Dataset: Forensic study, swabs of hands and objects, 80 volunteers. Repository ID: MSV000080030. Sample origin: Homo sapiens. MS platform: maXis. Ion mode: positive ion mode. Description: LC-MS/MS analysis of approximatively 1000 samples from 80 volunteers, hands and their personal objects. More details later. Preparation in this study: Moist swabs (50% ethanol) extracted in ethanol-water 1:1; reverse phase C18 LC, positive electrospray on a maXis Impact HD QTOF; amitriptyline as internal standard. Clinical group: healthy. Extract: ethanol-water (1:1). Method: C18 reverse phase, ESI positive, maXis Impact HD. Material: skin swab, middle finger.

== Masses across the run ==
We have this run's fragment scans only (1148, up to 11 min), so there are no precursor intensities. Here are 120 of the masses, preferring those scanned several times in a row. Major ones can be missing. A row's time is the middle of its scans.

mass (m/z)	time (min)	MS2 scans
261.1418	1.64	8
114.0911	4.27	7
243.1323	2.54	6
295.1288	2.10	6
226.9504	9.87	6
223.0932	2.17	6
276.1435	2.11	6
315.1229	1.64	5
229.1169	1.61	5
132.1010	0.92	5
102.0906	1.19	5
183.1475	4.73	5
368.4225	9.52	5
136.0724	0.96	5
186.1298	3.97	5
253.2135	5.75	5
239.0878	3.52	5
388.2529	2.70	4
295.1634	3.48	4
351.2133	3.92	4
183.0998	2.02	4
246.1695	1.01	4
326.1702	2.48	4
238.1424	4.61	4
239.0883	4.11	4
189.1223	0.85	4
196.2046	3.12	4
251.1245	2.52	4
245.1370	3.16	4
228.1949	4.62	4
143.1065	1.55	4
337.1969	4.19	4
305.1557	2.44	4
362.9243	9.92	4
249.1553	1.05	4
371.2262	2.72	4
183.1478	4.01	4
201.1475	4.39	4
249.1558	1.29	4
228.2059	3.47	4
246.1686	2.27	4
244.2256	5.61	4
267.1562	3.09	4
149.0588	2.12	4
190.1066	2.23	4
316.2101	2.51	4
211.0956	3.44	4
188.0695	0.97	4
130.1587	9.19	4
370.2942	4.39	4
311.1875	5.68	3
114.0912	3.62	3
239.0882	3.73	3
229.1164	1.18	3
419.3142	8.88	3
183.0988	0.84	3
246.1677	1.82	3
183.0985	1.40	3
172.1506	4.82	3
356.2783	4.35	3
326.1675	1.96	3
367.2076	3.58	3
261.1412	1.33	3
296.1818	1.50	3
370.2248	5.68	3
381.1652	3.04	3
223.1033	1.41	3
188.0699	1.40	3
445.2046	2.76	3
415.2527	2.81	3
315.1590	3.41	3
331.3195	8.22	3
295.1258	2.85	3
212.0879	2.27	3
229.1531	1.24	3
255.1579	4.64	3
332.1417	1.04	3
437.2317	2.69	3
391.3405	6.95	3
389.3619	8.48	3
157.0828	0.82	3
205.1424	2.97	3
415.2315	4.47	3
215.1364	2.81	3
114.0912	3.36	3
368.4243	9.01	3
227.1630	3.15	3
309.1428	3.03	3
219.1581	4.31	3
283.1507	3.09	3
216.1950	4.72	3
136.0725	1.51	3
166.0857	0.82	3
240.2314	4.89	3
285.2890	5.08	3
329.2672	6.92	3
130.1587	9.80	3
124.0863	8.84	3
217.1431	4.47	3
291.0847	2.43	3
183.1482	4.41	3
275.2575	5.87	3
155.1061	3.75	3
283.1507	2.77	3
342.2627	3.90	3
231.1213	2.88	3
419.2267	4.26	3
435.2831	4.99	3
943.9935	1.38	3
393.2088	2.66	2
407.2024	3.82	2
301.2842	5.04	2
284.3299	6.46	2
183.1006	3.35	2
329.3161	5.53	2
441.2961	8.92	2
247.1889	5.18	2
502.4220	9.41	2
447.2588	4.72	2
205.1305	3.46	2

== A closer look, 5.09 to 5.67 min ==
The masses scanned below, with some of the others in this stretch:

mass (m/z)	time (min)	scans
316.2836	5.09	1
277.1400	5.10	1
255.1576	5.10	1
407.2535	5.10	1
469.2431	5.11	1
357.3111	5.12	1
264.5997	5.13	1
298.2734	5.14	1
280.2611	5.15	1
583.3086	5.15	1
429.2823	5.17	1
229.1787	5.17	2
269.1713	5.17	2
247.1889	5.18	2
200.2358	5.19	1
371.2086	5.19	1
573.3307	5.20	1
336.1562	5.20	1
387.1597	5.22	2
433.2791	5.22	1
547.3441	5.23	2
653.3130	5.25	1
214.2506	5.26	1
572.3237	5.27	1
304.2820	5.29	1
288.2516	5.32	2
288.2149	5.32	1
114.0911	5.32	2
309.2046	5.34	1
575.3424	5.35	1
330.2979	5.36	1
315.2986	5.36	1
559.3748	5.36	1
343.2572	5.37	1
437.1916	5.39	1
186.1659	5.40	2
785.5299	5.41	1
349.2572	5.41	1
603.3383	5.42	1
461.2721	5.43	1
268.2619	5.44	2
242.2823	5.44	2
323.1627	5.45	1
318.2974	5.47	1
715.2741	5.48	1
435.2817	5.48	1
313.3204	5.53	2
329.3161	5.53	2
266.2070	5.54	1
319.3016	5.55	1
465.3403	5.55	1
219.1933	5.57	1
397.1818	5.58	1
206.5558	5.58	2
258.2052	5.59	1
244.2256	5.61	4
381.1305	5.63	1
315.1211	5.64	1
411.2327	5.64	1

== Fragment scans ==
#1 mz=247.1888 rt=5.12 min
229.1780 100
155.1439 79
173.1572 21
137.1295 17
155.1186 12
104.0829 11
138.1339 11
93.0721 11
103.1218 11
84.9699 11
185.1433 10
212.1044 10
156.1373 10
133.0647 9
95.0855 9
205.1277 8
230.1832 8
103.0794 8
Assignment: [M+H]+ of MG 10:0, C13H26O4.

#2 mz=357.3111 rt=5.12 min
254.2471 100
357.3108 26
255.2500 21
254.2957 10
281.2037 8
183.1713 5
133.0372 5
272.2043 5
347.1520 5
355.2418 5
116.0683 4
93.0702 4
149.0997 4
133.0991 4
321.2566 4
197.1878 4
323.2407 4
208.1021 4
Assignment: Best ion formula, uncertain: C20H41N2O3+. (p = 0.79).
Annotated peaks: 93.0702 C7H9+ | 254.2471 C16H32NO+ | 357.3108 C20H41N2O3+ (precursor)

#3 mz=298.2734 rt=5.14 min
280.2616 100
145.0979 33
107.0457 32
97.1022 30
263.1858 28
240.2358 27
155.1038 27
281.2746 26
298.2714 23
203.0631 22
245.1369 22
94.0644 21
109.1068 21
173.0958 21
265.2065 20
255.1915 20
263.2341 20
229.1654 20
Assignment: Composition C18H36NO2+; not identified further. Some main peaks are unassigned, so the spectrum may be mixed.

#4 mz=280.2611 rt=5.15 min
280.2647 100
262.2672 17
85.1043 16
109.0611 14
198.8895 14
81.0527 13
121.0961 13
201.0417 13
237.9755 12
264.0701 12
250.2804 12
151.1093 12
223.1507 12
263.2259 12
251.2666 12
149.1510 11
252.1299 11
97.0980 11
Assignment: Best ion formula, uncertain: C18H34NO+. This ion alone may not settle the call. Some main peaks are unassigned, so the spectrum may be mixed.

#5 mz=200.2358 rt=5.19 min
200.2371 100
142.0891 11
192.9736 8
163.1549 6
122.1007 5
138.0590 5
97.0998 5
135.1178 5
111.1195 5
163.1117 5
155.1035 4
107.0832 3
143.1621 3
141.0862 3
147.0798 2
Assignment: Best ion formula, uncertain: C13H30N+. A better scan would help confirm this.

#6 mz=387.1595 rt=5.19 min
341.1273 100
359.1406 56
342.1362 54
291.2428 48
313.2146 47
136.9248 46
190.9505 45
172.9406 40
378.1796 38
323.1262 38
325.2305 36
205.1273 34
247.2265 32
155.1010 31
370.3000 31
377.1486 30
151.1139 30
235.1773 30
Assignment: No confident match or formula.

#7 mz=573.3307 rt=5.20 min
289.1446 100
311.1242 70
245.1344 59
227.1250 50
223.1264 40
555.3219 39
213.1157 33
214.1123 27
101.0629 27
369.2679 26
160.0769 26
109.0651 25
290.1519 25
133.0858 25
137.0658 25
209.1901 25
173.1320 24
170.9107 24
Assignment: Best formula C28H41FN8O4 as [M+H]+; not identified further.
Annotated peaks: 160.0769 C7H11FNO2+ | 209.1901 C14H25O+ | 213.1157 C11H16FNO2+• | 369.2679 C24H34FN2+ | 555.3219 C28H40FN8O3+ loss of H2O

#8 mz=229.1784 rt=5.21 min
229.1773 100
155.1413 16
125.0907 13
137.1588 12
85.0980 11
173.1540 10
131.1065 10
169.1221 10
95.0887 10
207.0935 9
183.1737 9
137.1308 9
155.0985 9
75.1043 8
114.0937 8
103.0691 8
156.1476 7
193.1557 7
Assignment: Composition C13H25O3+; not identified further.

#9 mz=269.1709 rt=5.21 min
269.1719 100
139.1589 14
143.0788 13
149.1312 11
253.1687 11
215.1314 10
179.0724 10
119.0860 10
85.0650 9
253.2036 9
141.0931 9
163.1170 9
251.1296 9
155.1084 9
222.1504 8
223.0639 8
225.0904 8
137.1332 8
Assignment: Appears at about the same time as scan 1, and the two masses fit one molecule, C13H26O4, as [M+H]+ there and [M+Na]+ here. Going by this scan only: Small ions: 85.0650 C5H9O+.

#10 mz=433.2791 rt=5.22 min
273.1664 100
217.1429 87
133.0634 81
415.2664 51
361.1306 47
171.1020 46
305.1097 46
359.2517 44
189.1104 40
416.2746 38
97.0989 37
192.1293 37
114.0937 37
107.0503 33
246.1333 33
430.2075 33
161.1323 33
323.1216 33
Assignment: The ion at 217.1429 would be the monomer if this is a proton-bound dimer. Losses from the precursor: H2O to 415.2664. Small ions: 161.1323 C12H17+. Candidate ion formulas, none certain: C23H37N4O4+ 0.10.

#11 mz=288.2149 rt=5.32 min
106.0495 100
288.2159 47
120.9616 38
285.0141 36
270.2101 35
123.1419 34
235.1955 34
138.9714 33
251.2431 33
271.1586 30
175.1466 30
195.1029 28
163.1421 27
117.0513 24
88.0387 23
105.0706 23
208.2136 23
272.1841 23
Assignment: Best ion formula, uncertain: C15H30NO4+. Some main peaks are unassigned, so the spectrum may be mixed.

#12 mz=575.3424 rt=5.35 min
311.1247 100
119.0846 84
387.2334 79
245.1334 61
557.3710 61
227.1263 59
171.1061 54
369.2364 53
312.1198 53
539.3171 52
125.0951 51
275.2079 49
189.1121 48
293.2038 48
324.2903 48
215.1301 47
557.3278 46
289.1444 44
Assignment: Best ion formula, uncertain: C29H51O11+. A better scan would help confirm this. Some main peaks are unassigned, so the spectrum may be mixed.

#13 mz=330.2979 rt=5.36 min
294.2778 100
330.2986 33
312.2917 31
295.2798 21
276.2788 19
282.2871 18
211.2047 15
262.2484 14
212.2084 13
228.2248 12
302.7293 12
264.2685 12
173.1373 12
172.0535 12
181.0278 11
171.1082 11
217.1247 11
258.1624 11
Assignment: Best ion formula, uncertain: C19H40NO3+.

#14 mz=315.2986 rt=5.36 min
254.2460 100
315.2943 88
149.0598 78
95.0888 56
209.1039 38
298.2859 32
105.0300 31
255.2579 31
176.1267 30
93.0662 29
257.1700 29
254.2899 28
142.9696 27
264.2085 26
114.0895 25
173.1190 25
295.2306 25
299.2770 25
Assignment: No annotation.

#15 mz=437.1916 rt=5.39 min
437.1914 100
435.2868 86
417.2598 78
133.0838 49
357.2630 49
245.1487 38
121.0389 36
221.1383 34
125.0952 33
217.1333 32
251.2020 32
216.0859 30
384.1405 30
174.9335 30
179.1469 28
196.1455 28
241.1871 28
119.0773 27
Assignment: Composition C24H30NaO6+; not identified further. This ion alone may not settle the call. Some main peaks are unassigned, so the spectrum may be mixed.

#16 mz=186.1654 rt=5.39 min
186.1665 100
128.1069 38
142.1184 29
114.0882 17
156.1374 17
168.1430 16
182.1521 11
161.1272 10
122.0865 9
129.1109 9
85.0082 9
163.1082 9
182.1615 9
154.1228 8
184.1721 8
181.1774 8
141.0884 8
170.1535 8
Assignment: Unknown.

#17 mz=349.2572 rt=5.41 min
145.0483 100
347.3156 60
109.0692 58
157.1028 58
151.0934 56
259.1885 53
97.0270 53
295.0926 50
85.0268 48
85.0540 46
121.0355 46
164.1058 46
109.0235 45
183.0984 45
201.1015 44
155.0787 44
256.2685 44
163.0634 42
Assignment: Best ion formula, uncertain: C18H37O6+. Some main peaks are unassigned, so the spectrum may be mixed.

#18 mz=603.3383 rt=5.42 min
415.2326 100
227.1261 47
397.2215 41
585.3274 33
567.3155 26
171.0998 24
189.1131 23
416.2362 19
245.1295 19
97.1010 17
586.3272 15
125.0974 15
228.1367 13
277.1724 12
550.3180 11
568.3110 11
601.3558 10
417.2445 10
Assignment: Best ion formula, uncertain: C30H51O12+.
Annotated peaks: 97.1010 C7H13+ | 227.1261 C12H19O4+ | 397.2215 C21H33O7+ | 415.2326 C21H35O8+ | 417.2445 C21H37O8+ | 567.3155 C30H47O10+ loss of 2 H2O | 585.3274 C30H49O11+ loss of H2O

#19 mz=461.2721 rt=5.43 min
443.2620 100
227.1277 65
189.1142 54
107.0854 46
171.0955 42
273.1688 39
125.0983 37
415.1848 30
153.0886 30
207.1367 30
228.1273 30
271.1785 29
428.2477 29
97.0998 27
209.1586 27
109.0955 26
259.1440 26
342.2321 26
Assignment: Best ion formula, uncertain: C23H41O9+. A better scan would help confirm this. Some main peaks are unassigned, so the spectrum may be mixed.

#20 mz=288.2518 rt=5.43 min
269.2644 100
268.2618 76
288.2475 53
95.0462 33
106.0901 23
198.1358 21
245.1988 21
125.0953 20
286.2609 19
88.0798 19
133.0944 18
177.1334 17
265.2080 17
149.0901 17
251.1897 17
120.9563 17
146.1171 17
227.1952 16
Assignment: Not annotated.

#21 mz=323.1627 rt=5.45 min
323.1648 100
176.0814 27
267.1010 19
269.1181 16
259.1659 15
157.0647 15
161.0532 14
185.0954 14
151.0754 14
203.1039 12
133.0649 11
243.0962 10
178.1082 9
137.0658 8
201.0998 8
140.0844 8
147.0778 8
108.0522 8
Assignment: Best ion formula, uncertain: C21H23O3+.

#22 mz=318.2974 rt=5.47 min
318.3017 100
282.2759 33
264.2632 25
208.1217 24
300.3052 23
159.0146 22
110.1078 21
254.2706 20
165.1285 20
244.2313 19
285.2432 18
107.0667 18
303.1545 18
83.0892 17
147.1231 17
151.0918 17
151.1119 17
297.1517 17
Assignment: Best ion formula, uncertain: C18H40NO3+. A better scan would help confirm this. Some main peaks are unassigned, so the spectrum may be mixed.

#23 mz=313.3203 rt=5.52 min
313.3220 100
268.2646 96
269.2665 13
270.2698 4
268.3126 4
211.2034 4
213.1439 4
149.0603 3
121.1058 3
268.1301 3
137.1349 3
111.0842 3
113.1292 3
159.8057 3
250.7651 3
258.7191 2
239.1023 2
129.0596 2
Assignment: Best ion formula, uncertain: C19H41N2O+. A better scan would help confirm this. (p = 0.74).
Annotated peaks: 268.2646 C17H34NO+ loss of C2H7N | 313.3220 C19H41N2O+ (precursor)
Structure candidates for C19H40N2O [M+H]+, most likely first: 6% N-[3-(dimethylamino)propyl]tetradecanamide, CCCCCCCCCCCCCC(=O)NCCCN(C)C | 4% N-[2-(dimethylamino)ethyl]pentadecanamide, CCCCCCCCCCCCCCC(=O)NCCN(C)C | 90% something else

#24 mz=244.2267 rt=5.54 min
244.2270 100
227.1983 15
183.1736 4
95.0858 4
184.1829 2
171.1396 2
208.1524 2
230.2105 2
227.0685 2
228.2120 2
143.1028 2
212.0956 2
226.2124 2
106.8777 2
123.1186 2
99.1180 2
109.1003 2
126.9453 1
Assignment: Likely N-lauroylethanolamine, CCCCCCCCCCCC(=O)NCCO or a close isomer (C14H29NO2, [M+H]+). (p = 0.74).
Annotated peaks: 95.0858 C7H11+ | 109.1003 C8H13+ | 183.1736 C12H23O+ loss of C2H7NO | 227.1983 C14H27O2+ loss of NH3 | 230.2105 C13H28NO2+ loss of CH2 | 244.2270 C14H30NO2+ (precursor)
Structure candidates for C14H29NO2 [M+H]+, most likely first: 43% N-lauroylethanolamine, CCCCCCCCCCCC(=O)NCCO | 57% something else

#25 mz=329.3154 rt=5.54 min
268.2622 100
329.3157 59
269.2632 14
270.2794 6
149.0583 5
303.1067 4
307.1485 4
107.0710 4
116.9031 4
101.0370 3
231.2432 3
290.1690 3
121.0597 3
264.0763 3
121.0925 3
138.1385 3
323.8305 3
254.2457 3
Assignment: Best ion formula, uncertain: C19H41N2O2+. (p = 0.54).
Annotated peaks: 268.2622 C17H34NO+ loss of C2H7NO | 270.2794 C17H36NO+ loss of C2H5NO | 329.3157 C19H41N2O2+ (precursor)
Structure candidates for C19H40N2O2 [M+H]+, most likely first: 13% N,N-dimethyl-3-(tetradecanoylamino)propan-1-amine oxide, CCCCCCCCCCCCCC(=O)NCCC[N+](C)(C)[O-] | 87% something else

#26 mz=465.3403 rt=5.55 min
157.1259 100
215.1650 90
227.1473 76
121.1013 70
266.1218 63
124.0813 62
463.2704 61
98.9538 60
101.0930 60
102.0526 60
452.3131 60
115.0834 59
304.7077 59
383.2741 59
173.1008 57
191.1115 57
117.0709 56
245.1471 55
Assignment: Best ion formula, uncertain: C24H49O8+. A better scan would help confirm this. Some main peaks are unassigned, so the spectrum may be mixed.

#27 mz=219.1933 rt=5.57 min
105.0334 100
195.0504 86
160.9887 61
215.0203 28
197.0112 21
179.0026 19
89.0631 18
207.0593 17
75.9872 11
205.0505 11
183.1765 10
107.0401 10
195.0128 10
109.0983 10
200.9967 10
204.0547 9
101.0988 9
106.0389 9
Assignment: Best ion formula, uncertain: C12H27O3+. A better scan would help confirm this. Some main peaks are unassigned, so the spectrum may be mixed.

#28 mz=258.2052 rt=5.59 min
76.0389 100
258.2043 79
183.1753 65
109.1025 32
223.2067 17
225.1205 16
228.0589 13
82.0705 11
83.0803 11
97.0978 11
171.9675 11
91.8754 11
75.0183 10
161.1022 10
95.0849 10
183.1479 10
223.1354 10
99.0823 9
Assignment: [M+H]+ of C14H27NO3; a weak lead is N-Lauroylglycine, CCCCCCCCCCCC(=O)NCC(=O)O or something close to it.

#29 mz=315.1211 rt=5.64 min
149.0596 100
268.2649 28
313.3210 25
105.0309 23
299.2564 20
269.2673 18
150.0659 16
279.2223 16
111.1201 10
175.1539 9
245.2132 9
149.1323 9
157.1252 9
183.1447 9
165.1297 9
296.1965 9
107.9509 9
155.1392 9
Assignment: [M+H]+ of C18H18O5; a weak lead is Diethylene glycol dibenzoate, O=C(OCCOCCOC(=O)c1ccccc1)c1ccccc1 or something close to it. Some main peaks are unassigned, so the spectrum may be mixed.

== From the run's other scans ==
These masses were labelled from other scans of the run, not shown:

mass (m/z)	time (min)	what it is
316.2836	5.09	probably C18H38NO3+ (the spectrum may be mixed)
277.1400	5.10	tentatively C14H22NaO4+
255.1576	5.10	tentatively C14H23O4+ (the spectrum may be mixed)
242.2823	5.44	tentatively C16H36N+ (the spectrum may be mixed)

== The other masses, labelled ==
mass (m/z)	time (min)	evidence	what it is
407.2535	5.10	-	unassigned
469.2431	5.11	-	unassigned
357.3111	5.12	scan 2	tentatively C20H41N2O3+
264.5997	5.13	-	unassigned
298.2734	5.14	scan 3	probably C18H36NO2+ (the spectrum may be mixed)
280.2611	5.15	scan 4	tentatively C18H34NO+ (the spectrum may be mixed)
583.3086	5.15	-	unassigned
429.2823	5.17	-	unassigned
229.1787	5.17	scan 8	probably C13H25O3+
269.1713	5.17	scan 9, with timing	probably [M+Na]+ of the molecule that gives 247.1889 (likely MG 10:0)
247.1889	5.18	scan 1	likely MG 10:0, C13H26O4 [M+H]+
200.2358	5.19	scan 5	tentatively C13H30N+
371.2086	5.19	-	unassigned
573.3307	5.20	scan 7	probably C28H41FN8O4 [M+H]+
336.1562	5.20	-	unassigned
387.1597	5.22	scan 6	unassigned
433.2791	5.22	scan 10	unassigned
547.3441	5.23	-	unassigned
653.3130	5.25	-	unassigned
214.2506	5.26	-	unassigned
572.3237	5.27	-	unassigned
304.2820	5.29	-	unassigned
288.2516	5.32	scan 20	unassigned
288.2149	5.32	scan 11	tentatively C15H30NO4+ (the spectrum may be mixed)
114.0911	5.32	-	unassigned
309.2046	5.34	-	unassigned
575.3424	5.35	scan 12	tentatively C29H51O11+ (the spectrum may be mixed)
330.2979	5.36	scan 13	tentatively C19H40NO3+
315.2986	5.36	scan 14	unassigned
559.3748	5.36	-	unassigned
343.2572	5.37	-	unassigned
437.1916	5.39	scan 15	probably C24H30NaO6+ (the spectrum may be mixed)
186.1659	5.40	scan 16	unassigned
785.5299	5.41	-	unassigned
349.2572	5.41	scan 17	tentatively C18H37O6+ (the spectrum may be mixed)
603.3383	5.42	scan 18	tentatively C30H51O12+
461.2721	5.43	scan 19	tentatively C23H41O9+ (the spectrum may be mixed)
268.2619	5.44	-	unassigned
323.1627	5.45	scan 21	tentatively C21H23O3+
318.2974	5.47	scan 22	tentatively C18H40NO3+ (the spectrum may be mixed)
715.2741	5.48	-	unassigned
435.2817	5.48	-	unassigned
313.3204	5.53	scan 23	tentatively C19H41N2O+
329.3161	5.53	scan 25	tentatively C19H41N2O2+
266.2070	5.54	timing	probably [M+Na]+ of the molecule that gives 244.2256 (likely N-lauroylethanolamine or an isomer)
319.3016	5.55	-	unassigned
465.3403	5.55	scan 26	tentatively C24H49O8+ (the spectrum may be mixed)
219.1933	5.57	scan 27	tentatively C12H27O3+ (the spectrum may be mixed)
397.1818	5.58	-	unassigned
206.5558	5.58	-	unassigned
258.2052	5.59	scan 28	tentatively N-Lauroylglycine or an isomer, C14H27NO3 [M+H]+
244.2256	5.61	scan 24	likely N-lauroylethanolamine or an isomer, C14H29NO2 [M+H]+
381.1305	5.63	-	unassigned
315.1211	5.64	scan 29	tentatively Diethylene glycol dibenzoate or an isomer, C18H18O5 [M+H]+ (the spectrum may be mixed), usually a lab contaminant
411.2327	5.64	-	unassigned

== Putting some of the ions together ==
- At 5.18 min, 2 masses probably come from one molecule, likely MG 10:0 (C13H26O4): 247.1889 [M+H]+ and 269.1713 [M+Na]+.
- At 5.61 min, 2 masses probably come from one molecule, likely N-lauroylethanolamine or an isomer (C14H29NO2): 244.2256 [M+H]+ and 266.2070 [M+Na]+.